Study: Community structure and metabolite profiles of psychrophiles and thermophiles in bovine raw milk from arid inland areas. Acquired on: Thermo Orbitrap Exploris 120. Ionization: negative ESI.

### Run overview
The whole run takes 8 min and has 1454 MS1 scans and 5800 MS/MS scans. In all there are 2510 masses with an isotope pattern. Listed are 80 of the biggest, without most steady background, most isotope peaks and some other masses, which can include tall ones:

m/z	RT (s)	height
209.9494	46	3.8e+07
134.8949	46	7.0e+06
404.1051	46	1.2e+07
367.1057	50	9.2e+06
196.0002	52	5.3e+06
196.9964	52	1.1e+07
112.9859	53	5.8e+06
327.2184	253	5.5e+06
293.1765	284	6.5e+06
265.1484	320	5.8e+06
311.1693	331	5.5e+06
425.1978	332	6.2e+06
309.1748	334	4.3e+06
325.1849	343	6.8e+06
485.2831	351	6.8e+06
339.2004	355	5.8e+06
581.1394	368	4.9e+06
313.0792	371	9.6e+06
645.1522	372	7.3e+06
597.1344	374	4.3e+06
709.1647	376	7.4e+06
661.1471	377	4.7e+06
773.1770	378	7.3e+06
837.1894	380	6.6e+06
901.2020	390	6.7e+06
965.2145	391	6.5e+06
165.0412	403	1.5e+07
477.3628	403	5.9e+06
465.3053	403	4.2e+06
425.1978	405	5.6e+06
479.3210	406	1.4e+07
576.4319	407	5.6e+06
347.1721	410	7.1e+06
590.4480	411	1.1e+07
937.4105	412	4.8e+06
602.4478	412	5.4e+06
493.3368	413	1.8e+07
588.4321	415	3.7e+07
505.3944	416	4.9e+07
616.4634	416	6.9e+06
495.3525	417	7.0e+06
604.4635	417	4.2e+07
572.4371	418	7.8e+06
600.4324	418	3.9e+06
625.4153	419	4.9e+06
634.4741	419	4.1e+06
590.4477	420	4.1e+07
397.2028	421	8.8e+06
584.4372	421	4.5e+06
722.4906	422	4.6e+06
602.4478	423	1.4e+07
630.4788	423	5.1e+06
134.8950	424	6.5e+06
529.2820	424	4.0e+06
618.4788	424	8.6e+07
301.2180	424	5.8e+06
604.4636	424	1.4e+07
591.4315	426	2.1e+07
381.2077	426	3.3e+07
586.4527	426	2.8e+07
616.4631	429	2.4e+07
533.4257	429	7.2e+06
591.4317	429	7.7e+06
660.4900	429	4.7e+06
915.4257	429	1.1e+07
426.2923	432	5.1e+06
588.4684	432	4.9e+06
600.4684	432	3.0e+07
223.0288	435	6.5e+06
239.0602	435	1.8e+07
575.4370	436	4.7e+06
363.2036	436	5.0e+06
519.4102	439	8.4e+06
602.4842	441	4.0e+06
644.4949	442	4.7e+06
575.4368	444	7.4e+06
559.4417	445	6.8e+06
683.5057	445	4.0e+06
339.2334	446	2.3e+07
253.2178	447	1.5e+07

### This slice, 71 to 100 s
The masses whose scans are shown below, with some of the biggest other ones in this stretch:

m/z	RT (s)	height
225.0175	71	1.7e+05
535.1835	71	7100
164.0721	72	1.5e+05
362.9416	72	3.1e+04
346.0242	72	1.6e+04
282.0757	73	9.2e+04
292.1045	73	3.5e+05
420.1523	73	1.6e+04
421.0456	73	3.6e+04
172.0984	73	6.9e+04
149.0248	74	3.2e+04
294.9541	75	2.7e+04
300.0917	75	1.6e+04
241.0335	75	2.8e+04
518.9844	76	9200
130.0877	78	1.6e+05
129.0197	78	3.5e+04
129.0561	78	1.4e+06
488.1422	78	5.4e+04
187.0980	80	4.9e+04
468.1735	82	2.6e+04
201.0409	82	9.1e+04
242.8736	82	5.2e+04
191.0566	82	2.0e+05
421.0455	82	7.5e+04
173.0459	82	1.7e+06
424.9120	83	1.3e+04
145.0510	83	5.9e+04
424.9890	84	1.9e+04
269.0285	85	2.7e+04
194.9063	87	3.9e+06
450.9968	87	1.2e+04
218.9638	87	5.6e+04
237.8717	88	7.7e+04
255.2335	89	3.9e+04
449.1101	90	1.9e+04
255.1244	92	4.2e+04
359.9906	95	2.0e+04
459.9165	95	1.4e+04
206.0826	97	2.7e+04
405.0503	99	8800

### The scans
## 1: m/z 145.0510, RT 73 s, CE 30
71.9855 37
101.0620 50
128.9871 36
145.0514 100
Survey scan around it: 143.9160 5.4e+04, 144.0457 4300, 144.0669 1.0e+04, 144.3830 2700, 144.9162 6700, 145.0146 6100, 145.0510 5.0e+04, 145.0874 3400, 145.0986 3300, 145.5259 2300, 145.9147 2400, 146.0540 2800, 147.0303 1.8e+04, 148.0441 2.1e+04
Composition C6H9O4-; not identified further. (p = 1.00).
Peak formulas, by exact mass:
  101.0620: C5H9O2- (loss of CO2)
  145.0514: precursor

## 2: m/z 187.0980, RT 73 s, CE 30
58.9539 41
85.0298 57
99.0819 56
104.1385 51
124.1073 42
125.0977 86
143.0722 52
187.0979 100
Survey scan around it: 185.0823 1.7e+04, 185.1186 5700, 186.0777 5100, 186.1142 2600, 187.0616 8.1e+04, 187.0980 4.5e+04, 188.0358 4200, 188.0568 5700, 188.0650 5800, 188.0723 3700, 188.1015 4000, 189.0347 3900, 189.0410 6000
C9H15O4-; most likely C9H16O4 as [M-H]-. No structure assigned. (p = 0.96).
Chance of each structure for C9H16O4 [M-H]-:
  0.35 Azelaic acid, O=C(O)CCCCCCCC(=O)O
  0.65 other
Peak formulas, by exact mass:
  85.0298: C4H5O2-
  99.0819: C6H11O- (loss of C3H4O3)
  125.0977: C8H13O- (loss of CH2O3)
  143.0722: C7H11O3- (loss of C2H4O)
  187.0979: precursor

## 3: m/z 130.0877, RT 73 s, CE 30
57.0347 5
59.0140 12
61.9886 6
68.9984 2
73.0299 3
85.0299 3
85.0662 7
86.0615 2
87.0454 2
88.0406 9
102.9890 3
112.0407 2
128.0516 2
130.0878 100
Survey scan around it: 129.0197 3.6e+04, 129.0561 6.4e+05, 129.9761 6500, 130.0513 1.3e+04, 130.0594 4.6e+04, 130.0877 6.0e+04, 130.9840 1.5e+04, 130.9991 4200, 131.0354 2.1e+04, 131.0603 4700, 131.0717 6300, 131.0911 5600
Composition C6H12NO2-; not identified further. (p = 1.00).
Peak formulas, by exact mass:
  57.0347: C3H5O- (loss of C3H7NO)
  59.0140: C2H3O2- (loss of C4H9N)
  68.9984: C3HO2-
  73.0299: C3H5O2- (loss of C3H7N)
  85.0299: C4H5O2- (loss of C2H7N)
  85.0662: C5H9O- (loss of CH3NO)
  86.0615: C4H8NO- (loss of C2H4O)
  87.0454: C4H7O2- (loss of C2H5N)
  88.0406: C3H6NO2- (loss of C3H6)
  130.0878: precursor

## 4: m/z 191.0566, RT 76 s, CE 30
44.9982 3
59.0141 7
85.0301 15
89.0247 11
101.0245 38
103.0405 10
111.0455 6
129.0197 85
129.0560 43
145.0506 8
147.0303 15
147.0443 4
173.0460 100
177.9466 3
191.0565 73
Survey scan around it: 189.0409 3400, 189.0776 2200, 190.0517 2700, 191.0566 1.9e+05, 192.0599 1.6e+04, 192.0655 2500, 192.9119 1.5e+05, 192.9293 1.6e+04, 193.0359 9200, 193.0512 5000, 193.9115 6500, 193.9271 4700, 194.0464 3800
Composition C7H11O6-; not identified further. (p = 1.00).
Peak formulas, by exact mass:
  59.0141: C2H3O2-
  85.0301: C4H5O2-
  89.0247: C3H5O3-
  101.0245: C4H5O3- (loss of C3H6O3)
  103.0405: C4H7O3- (loss of C3H4O3)
  111.0455: C6H7O2- (loss of CH4O4)
  129.0197: C5H5O4- (loss of C2H6O2)
  129.0560: C6H9O3- (loss of CH2O3)
  145.0506: C6H9O4- (loss of CH2O2)
  147.0303: C5H7O5- (loss of C2H4O)
  173.0460: C7H9O5- (loss of H2O)
  191.0565: precursor

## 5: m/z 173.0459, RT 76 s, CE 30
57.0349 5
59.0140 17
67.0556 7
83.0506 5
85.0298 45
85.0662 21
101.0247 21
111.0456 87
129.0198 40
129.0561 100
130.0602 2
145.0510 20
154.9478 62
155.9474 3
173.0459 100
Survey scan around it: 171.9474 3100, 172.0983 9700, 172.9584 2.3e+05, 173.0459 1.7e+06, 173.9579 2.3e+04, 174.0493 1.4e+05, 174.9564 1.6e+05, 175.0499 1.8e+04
C7H9O5-; most likely C7H10O5 as [M-H]-. No structure assigned. (p = 0.99).
Chance of each structure for C7H10O5 [M-H]-:
  0.30 2-Oxoheptanedioic acid, O=C(O)CCCCC(=O)C(=O)O
  0.05 C=C(C(=O)O)C(O)CCC(=O)O (in silico)
  0.04 2-(2-oxoethyl)pentanedioic acid, O=CCC(CCC(=O)O)C(=O)O
  0.03 O=C(O)CCC1OC(=O)CC1O (in silico)
  0.58 other
Peak formulas, by exact mass:
  57.0349: C3H5O-
  59.0140: C2H3O2-
  67.0556: C5H7-
  83.0506: C5H7O- (loss of C2H2O4)
  85.0298: C4H5O2- (loss of C3H4O3)
  85.0662: C5H9O- (loss of C2O4)
  101.0247: C4H5O3- (loss of C3H4O2)
  111.0456: C6H7O2- (loss of CH2O3)
  129.0198: C5H5O4- (loss of C2H4O)
  129.0561: C6H9O3- (loss of CO2)
  145.0510: C6H9O4- (loss of CO)
  173.0459: precursor

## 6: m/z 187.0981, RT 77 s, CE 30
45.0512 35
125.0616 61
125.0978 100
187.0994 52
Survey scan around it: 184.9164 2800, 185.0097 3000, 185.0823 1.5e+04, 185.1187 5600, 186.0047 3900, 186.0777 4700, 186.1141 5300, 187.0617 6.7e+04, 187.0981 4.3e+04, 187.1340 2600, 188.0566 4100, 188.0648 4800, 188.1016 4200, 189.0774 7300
C9H15O4-; most likely C9H16O4 as [M-H]-. No structure assigned. (p = 0.91).
Chance of each structure for C9H16O4 [M-H]-:
  0.41 Azelaic acid, O=C(O)CCCCCCCC(=O)O
  0.59 other
Peak formulas, by exact mass:
  125.0616: C7H9O2- (loss of C2H6O2)
  125.0978: C8H13O- (loss of CH2O3)
  187.0994: precursor

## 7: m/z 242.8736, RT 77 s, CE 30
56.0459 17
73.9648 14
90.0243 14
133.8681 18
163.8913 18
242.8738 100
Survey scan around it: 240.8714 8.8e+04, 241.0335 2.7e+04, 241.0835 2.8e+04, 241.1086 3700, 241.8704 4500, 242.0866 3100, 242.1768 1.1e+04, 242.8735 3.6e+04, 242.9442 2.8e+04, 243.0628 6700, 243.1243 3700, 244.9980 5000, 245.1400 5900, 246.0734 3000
Reads as inorganic or metal-containing ion. (p = 0.65) The spectrum may be mixed.

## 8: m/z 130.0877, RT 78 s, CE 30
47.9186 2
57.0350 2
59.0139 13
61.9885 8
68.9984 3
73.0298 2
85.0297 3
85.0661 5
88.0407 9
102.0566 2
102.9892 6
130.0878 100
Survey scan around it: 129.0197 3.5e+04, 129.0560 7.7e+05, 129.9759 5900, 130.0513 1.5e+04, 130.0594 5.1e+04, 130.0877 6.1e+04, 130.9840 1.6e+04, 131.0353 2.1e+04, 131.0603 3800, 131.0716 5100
Composition C6H12NO2-; not identified further. (p = 1.00).
Peak formulas, by exact mass:
  57.0350: C3H5O- (loss of C3H7NO)
  59.0139: C2H3O2- (loss of C4H9N)
  68.9984: C3HO2-
  73.0298: C3H5O2- (loss of C3H7N)
  85.0297: C4H5O2- (loss of C2H7N)
  85.0661: C5H9O- (loss of CH3NO)
  88.0407: C3H6NO2- (loss of C3H6)
  102.0566: C4H8NO2- (loss of C2H4)
  130.0878: precursor

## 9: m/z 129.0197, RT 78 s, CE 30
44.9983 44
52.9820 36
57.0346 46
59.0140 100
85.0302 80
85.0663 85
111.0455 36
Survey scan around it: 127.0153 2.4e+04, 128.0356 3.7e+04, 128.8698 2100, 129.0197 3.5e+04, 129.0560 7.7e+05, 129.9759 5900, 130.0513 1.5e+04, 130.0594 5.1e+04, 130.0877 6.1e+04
C5H5O4-; most likely C5H6O4 as [M-H]-. No structure assigned. (p = 0.96).
Chance of each structure for C5H6O4 [M-H]-:
  0.19 Itaconic acid, C=C(CC(=O)O)C(=O)O
  0.09 Acetylpyruvic acid, CC(=O)CC(=O)C(=O)O
  0.04 3-hydroxy-3-methyloxolane-2,5-dione, CC1(O)CC(=O)OC1=O
  0.04 O=C1CCC(C(=O)O)O1
  0.64 other
Peak formulas, by exact mass:
  44.9983: CHO2- (loss of C4H4O2)
  57.0346: C3H5O- (loss of C2O3)
  59.0140: C2H3O2- (loss of C3H2O2)
  85.0302: C4H5O2- (loss of CO2)

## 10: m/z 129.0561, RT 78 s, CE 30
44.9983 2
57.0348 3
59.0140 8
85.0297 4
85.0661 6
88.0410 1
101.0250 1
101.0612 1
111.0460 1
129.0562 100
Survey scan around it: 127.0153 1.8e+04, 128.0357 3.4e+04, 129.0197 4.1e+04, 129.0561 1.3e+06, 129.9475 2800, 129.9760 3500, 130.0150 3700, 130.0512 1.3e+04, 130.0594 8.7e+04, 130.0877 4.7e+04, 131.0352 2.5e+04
Composition C6H9O3-; not identified further. (p = 1.00).
Peak formulas, by exact mass:
  44.9983: CHO2- (loss of C5H8O)
  57.0348: C3H5O- (loss of C3H4O2)
  59.0140: C2H3O2- (loss of C4H6O)
  85.0297: C4H5O2- (loss of C2H4O)
  85.0661: C5H9O- (loss of CO2)
  101.0250: C4H5O3- (loss of C2H4)
  101.0612: C5H9O2- (loss of CO)
  111.0460: C6H7O2- (loss of H2O)
  129.0562: precursor

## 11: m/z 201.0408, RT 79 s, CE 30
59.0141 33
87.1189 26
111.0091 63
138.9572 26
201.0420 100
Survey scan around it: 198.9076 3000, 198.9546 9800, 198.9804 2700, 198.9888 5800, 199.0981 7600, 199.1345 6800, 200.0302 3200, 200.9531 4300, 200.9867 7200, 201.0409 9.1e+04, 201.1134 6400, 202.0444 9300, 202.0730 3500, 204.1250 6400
Composition C8H9O6-; not identified further. (p = 0.96).
Chance of each structure for C8H10O6 [M-H]-:
  0.08 2-(acetyloxymethyl)cyclopropane-1,1-dicarboxylic acid, CC(=O)OCC1CC1(C(=O)O)C(=O)O
  0.06 [5-(2-hydroxyethyl)-2-oxo-1,3-dioxol-4-yl]methyl acetate, CC(=O)OCc1oc(=O)oc1CCO
  0.86 other
Peak formulas, by exact mass:
  59.0141: C2H3O2-
  111.0091: C5H3O3- (loss of C3H6O3)
  201.0420: precursor

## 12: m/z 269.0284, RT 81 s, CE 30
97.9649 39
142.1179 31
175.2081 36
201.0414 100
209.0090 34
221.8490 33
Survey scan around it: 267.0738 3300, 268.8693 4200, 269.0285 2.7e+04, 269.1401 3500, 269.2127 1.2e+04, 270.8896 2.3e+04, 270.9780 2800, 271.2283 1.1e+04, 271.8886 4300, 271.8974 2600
Best ion formula, uncertain: C9H10NaO8-. Another ion of the same compound would help confirm this.

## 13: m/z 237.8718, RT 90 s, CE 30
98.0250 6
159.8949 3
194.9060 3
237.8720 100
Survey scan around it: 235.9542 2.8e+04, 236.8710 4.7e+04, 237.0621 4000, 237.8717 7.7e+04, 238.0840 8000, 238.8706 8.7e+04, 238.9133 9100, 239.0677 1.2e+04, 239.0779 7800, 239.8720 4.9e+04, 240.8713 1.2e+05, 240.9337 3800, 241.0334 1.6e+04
Reads as inorganic or metal-containing ion. This scan alone may not settle the call. (p = 0.78)

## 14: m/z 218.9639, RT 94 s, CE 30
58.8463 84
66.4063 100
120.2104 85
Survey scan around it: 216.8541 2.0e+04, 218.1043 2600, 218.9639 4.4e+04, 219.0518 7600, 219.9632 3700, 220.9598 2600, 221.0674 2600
Reads as inorganic or metal-containing ion. This scan alone may not settle the call. (p = 0.78)

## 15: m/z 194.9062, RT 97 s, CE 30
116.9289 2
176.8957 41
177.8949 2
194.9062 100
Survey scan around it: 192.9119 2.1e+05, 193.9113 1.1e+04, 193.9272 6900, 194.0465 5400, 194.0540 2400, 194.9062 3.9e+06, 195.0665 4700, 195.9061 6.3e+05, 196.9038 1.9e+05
Reads as inorganic or metal-containing ion. (p = 0.80)

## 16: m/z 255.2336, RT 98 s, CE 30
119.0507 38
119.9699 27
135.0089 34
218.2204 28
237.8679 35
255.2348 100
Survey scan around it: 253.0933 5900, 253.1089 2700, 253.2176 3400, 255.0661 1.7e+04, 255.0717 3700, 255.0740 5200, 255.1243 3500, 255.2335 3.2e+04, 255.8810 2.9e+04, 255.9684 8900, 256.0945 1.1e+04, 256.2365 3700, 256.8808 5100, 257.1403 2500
Best ion formula, uncertain: C16H31O2-. The spectrum may be mixed.

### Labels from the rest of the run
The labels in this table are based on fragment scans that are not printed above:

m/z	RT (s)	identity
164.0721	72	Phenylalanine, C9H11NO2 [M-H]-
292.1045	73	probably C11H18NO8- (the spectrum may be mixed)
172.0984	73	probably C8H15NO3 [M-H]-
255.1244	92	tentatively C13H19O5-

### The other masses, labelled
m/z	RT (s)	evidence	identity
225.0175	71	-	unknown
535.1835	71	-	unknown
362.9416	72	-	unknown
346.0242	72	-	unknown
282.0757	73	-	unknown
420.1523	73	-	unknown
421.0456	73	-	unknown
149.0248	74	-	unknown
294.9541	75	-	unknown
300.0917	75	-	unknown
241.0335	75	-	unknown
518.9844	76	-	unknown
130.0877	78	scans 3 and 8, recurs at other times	C6H12NO2- (perhaps background, or a peak's tail)
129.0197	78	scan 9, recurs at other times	probably C5H6O4 [M-H]- (perhaps background, or a peak's tail)
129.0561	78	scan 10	C6H9O3-
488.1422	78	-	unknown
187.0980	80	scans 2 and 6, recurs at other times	probably C9H16O4 [M-H]- (perhaps background, or a peak's tail)
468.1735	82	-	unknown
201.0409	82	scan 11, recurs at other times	C8H9O6- (perhaps background, or a peak's tail)
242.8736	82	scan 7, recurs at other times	probably an inorganic or metal-containing ion (perhaps background, or a peak's tail)
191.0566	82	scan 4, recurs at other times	C7H11O6- (perhaps background, or a peak's tail)
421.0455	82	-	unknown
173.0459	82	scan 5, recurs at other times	probably C7H10O5 [M-H]- (perhaps background, or a peak's tail)
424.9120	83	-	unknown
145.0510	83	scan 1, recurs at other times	C6H9O4- (perhaps background, or a peak's tail)
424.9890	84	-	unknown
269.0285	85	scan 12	tentatively C9H10NaO8-
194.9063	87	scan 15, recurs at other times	probably an inorganic or metal-containing ion (perhaps background, or a peak's tail)
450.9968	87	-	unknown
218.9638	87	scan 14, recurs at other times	probably an inorganic or metal-containing ion (perhaps background, or a peak's tail)
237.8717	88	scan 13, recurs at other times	probably an inorganic or metal-containing ion (perhaps background, or a peak's tail)
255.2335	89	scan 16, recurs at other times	tentatively C16H31O2- (the spectrum may be mixed) (perhaps background, or a peak's tail)
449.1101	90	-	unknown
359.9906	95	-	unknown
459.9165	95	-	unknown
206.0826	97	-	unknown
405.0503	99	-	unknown